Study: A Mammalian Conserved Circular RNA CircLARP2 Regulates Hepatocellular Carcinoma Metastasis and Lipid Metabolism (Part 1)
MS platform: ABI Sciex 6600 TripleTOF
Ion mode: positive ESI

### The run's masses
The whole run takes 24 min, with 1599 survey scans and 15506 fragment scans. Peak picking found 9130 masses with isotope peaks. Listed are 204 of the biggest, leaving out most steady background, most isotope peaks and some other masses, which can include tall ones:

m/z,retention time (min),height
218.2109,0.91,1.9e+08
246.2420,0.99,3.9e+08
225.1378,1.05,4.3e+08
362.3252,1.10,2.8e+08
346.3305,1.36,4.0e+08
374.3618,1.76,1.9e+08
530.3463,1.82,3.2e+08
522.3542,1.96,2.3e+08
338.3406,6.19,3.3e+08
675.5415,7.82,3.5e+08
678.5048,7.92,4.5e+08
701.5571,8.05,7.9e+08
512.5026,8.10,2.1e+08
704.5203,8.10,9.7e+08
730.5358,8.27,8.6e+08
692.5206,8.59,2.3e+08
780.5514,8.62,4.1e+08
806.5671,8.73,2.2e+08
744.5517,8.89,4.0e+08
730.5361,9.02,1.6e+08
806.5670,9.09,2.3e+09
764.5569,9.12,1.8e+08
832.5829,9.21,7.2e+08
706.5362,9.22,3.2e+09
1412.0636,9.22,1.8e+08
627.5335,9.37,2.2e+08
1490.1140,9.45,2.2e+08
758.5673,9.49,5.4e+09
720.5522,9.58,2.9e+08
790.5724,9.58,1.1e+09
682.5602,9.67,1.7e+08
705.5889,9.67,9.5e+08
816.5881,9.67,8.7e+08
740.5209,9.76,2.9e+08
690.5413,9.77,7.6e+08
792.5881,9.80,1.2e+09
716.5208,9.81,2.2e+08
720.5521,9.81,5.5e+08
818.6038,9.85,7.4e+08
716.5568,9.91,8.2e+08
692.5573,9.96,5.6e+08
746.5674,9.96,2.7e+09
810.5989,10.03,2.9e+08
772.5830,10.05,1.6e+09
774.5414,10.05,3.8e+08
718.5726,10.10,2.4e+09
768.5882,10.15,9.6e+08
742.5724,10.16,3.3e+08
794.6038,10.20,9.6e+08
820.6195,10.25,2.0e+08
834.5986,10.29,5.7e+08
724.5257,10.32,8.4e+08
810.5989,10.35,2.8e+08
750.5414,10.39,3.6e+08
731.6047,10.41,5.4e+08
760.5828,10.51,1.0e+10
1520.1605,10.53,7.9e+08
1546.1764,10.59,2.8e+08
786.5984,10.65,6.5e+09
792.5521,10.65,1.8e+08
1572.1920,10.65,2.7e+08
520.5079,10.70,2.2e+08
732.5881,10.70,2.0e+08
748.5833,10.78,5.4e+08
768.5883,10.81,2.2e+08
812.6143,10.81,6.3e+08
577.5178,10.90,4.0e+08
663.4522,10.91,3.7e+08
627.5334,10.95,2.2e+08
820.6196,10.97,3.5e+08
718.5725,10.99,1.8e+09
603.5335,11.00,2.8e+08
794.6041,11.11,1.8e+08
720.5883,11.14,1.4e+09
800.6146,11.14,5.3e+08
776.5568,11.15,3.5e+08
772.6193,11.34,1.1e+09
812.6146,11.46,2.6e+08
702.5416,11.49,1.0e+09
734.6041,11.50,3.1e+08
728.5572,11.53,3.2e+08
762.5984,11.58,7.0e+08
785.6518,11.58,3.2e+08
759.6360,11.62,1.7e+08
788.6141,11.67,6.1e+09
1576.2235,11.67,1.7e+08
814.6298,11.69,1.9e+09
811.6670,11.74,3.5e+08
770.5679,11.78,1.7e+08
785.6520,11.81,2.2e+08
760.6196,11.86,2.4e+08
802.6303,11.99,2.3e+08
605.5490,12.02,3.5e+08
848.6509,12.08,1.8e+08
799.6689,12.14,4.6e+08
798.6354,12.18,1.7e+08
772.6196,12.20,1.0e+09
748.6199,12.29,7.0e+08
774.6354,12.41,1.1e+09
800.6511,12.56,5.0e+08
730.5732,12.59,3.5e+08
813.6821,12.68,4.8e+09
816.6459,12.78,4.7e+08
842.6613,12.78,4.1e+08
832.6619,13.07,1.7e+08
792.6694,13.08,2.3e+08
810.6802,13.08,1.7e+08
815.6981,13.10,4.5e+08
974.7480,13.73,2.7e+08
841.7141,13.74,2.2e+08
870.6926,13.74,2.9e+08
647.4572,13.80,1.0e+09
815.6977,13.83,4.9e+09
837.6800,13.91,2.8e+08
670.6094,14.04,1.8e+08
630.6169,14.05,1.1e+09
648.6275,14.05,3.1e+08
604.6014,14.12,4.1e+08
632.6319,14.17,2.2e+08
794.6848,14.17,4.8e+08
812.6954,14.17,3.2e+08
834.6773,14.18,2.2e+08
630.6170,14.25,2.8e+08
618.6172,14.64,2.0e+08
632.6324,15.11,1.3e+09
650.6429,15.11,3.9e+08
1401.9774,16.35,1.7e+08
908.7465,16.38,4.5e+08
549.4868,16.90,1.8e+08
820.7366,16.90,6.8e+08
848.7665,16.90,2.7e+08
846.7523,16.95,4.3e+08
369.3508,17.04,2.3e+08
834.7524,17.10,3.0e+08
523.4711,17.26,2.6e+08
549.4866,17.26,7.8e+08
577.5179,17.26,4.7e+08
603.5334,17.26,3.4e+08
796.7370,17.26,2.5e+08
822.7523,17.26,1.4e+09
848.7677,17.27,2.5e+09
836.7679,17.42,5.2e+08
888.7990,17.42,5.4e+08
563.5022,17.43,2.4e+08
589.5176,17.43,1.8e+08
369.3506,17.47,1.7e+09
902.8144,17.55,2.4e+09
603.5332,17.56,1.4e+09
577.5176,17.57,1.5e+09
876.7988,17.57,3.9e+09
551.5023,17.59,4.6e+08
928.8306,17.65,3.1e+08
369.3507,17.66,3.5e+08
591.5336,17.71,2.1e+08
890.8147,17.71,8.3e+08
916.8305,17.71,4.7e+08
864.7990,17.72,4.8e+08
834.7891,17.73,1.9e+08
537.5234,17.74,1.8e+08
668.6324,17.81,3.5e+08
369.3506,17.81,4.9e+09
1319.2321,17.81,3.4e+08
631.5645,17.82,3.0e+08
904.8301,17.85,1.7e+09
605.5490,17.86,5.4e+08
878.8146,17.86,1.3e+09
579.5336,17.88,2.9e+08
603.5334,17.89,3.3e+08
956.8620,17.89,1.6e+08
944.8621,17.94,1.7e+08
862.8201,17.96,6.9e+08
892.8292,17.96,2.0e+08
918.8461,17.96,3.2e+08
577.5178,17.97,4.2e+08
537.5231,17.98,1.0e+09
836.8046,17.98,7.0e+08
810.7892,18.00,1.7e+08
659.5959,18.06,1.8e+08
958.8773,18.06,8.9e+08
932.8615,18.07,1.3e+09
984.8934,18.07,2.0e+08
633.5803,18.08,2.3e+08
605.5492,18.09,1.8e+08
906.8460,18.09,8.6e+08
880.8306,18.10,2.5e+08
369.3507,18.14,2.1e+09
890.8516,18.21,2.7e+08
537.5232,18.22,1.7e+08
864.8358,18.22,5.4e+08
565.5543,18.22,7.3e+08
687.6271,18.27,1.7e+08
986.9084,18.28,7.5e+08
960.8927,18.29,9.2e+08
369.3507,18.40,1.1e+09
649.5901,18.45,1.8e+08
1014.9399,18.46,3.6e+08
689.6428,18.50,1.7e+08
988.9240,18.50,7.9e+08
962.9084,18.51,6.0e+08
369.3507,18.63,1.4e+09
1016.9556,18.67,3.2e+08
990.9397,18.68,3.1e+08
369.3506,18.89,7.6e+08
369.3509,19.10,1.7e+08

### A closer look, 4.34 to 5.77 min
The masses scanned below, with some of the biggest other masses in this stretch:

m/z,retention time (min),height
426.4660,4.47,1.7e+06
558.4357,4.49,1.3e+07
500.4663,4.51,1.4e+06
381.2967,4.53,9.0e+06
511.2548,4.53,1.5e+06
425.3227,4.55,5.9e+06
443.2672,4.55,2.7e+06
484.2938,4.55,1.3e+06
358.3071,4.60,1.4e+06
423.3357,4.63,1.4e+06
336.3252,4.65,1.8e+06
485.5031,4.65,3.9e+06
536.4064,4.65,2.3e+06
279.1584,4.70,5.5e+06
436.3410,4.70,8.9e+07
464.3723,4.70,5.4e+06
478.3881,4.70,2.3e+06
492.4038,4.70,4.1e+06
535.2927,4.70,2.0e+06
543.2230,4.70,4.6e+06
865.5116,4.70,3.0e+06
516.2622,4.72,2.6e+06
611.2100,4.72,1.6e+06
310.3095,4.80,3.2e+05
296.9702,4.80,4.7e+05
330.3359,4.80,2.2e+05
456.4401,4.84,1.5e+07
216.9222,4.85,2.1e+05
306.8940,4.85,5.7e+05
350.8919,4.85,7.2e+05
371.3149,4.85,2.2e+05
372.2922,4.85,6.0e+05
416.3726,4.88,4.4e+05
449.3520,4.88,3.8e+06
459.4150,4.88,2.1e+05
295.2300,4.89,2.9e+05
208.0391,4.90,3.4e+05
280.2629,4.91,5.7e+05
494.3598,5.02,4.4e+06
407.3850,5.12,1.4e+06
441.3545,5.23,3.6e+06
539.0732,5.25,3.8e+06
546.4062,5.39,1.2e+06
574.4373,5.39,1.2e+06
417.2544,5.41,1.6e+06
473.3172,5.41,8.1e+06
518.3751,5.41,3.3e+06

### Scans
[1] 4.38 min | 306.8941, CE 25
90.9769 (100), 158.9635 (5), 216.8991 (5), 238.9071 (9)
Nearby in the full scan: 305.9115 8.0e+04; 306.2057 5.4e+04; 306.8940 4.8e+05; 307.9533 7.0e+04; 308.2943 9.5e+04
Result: Likely inorganic or metal-containing ion. Estimated probability 0.80.

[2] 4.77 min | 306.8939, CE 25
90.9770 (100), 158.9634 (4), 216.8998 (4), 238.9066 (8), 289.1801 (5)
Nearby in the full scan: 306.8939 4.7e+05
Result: Likely inorganic or metal-containing ion. Estimated probability 0.80.

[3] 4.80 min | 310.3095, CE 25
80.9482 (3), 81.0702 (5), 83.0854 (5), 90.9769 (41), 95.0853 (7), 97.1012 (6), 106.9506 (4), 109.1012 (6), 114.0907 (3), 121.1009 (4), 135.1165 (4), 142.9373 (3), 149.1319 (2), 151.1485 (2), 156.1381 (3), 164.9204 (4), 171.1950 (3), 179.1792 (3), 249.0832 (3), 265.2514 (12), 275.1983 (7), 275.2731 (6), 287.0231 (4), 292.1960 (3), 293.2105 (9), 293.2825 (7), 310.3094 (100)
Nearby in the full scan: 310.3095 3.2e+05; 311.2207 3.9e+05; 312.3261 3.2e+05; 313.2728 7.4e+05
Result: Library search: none. No confident formula. Losses from the precursor: H2O + NH3 to 275.2731, C2H7N to 265.2514. Small ions: 156.1381 C9H18NO+, 151.1485 C11H19+, 109.1012 C8H13+, 97.1012 C7H13+, 95.0853 C7H11+, 83.0854 C6H11+, 81.0702 C6H9+.

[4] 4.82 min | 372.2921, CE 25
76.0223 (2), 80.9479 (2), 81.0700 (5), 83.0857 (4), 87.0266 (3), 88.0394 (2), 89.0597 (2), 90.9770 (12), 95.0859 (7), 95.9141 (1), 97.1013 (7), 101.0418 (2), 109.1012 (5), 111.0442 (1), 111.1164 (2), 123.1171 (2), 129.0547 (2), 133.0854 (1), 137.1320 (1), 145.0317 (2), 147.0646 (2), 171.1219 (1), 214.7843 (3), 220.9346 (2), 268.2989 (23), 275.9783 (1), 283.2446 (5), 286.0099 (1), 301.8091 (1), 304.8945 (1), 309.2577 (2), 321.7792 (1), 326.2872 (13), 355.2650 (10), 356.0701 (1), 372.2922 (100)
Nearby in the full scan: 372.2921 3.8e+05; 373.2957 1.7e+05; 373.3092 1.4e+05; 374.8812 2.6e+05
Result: Likely formula C21H41NO2S ([M+H]+, ion C21H42NO2S+).

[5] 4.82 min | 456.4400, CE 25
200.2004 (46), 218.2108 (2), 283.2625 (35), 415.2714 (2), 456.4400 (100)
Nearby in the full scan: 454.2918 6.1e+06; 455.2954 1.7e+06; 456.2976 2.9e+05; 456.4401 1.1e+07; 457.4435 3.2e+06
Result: Level 4: C28H57NO3 | [M+H]+.
Peak formulas, by exact mass:
  m/z 200.2004 C12H26NO+
  m/z 218.2108 C12H28NO2+
  m/z 283.2625 C18H35O2+ (loss of C10H23NO)
  m/z 456.4400 C28H58NO3+ (precursor)

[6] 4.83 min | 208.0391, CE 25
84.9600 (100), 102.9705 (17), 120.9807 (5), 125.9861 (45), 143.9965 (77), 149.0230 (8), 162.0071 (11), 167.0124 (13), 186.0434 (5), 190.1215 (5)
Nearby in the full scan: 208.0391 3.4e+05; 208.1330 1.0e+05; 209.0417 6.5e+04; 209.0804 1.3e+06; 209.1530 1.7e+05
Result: Likely calcium adduct ion: CaC7H10N3O2+. Estimated probability 0.80.

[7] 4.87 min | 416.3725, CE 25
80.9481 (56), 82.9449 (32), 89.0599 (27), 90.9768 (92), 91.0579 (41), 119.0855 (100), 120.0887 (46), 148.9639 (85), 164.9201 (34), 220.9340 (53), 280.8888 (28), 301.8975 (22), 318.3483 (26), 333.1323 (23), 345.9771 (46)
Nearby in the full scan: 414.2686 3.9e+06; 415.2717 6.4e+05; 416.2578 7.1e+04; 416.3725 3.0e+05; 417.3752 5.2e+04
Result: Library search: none. No confident formula. Small ions: 119.0855 C9H11+, 89.0599 C4H9O2+. Often a marker: 89.0599 (polyethylene glycol unit); isomers are possible.

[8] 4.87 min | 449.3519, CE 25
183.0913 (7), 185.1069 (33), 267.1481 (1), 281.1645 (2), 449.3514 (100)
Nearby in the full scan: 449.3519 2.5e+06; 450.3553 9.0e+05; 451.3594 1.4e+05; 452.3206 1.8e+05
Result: Composition C30H45N2O+; not identified further. Estimated probability 0.99.
Peak formulas, by exact mass:
  m/z 183.0913 C12H11N2+
  m/z 185.1069 C12H13N2+
  m/z 281.1645 C18H21N2O+ (loss of C12H24)
  m/z 449.3514 C30H45N2O+ (precursor)

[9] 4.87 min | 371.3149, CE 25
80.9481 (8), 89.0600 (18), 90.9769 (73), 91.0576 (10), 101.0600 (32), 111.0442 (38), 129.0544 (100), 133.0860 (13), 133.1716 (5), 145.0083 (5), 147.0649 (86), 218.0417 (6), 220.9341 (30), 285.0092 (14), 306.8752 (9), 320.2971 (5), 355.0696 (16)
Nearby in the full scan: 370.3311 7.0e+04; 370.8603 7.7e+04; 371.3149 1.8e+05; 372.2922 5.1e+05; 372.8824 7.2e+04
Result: Tentative composition C22H43O4+. A better scan would help confirm this. Estimated probability 0.85.
Peak formulas, by exact mass:
  m/z 101.0600 C5H9O2+
  m/z 111.0442 C6H7O2+
  m/z 129.0544 C6H9O3+
  m/z 147.0649 C6H11O4+

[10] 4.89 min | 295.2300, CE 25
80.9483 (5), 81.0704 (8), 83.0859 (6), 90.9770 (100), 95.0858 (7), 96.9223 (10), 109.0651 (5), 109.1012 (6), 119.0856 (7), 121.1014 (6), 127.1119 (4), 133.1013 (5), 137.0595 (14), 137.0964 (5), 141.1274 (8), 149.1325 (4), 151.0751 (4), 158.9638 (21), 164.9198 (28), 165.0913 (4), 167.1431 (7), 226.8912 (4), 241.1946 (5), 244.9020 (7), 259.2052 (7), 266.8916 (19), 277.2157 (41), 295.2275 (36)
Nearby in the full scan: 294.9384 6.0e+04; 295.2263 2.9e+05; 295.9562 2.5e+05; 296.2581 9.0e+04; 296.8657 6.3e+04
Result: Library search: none. No confident formula. Small ions: 95.0858 C7H11+, 83.0859 C6H11+, 81.0704 C6H9+.

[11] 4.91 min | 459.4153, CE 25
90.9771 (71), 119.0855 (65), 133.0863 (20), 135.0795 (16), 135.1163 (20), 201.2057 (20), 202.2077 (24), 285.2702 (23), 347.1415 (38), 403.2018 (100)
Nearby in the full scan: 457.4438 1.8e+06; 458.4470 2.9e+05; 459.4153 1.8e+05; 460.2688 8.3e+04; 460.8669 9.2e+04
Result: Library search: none. No confident formula. Small ions: 133.0863 C6H13O3+, 119.0855 C9H11+. Often a marker: 133.0863 (polyethylene glycol unit); isomers are possible.

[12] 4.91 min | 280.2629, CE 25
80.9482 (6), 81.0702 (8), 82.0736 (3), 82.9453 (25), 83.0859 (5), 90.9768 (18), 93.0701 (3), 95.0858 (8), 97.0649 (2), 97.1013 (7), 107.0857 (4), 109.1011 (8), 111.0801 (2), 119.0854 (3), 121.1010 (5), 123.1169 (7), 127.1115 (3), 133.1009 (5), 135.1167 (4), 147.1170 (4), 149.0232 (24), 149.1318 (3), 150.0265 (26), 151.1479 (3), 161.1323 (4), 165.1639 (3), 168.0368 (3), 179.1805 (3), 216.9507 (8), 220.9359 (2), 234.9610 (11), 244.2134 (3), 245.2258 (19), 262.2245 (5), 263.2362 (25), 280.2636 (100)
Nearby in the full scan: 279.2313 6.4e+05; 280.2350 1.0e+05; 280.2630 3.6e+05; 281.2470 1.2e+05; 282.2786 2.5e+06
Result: Composition C18H34NO+; not identified further. Another ion of the same compound would help confirm this.

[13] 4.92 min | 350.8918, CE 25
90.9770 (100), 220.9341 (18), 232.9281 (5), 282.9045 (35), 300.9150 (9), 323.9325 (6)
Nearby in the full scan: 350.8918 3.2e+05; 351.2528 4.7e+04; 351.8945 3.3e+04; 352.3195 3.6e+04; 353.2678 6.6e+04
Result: Likely inorganic or metal-containing ion. Estimated probability 0.80.

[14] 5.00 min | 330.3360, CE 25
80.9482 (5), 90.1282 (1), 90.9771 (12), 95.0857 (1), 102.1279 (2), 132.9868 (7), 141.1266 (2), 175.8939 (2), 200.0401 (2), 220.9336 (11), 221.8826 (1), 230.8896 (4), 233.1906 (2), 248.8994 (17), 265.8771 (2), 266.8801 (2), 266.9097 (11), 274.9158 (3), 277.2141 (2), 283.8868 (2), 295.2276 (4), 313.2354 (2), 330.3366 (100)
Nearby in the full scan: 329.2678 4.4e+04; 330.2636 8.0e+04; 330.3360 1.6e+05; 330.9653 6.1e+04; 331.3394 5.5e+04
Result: Tentative composition C20H44NO2+. Another ion of the same compound would help confirm this.

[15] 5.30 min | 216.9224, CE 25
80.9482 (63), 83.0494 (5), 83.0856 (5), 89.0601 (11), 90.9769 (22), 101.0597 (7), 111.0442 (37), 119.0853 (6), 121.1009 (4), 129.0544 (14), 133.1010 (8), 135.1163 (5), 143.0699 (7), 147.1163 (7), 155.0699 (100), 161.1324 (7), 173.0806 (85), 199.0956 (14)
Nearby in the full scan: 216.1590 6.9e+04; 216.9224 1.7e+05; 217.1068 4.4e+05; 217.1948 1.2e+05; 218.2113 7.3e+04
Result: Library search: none. No confident formula. The spectrum may be mixed.

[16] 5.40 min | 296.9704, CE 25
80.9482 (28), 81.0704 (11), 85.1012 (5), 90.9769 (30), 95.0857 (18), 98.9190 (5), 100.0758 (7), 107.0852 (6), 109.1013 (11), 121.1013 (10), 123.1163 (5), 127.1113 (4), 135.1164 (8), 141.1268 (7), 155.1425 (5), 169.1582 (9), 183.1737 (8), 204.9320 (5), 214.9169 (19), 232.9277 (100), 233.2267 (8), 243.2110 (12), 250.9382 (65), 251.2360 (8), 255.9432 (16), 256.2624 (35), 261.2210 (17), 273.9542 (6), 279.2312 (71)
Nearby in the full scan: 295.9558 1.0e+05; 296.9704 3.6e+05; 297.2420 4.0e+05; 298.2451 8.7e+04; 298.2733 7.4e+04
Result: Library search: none. No confident formula. Small ions: 95.0857 C7H11+, 85.1012 C6H13+, 81.0704 C6H9+. The spectrum may be mixed.

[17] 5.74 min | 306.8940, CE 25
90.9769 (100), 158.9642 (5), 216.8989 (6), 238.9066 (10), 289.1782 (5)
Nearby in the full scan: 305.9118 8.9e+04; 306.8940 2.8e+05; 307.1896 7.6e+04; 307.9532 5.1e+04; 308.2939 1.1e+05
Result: Likely inorganic or metal-containing ion. Estimated probability 0.80.

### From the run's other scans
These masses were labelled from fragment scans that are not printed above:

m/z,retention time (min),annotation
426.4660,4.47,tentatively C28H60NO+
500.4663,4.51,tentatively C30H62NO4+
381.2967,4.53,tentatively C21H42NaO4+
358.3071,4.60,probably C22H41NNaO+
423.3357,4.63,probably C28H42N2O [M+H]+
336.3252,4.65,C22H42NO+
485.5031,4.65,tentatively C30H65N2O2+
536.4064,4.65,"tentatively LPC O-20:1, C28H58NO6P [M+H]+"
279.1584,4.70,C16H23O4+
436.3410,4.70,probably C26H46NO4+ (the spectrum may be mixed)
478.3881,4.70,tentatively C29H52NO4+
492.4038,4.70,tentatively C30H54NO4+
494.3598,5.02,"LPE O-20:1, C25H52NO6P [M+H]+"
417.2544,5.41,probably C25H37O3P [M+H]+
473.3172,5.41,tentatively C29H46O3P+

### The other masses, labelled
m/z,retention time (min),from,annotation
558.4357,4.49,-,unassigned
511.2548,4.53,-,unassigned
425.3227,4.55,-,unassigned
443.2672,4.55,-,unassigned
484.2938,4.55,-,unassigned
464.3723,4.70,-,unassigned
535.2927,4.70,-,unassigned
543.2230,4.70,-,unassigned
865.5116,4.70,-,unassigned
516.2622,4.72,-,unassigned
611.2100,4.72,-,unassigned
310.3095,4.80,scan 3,unassigned
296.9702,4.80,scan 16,unassigned
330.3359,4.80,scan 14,tentatively C20H44NO2+
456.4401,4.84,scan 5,probably C28H57NO3 [M+H]+
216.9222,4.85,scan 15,unassigned
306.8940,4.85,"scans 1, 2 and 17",probably an inorganic or metal-containing ion
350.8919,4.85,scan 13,probably an inorganic or metal-containing ion
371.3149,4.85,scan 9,tentatively C22H43O4+
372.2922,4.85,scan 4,probably C21H41NO2S [M+H]+
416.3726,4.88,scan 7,unassigned
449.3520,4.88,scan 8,C30H45N2O+
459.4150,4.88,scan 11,unassigned
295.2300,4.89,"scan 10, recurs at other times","unassigned (perhaps background, or a peak's tail)"
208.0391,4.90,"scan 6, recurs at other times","probably a calcium adduct ion (perhaps background, or a peak's tail)"
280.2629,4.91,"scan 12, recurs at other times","probably C18H34NO+ (perhaps background, or a peak's tail)"
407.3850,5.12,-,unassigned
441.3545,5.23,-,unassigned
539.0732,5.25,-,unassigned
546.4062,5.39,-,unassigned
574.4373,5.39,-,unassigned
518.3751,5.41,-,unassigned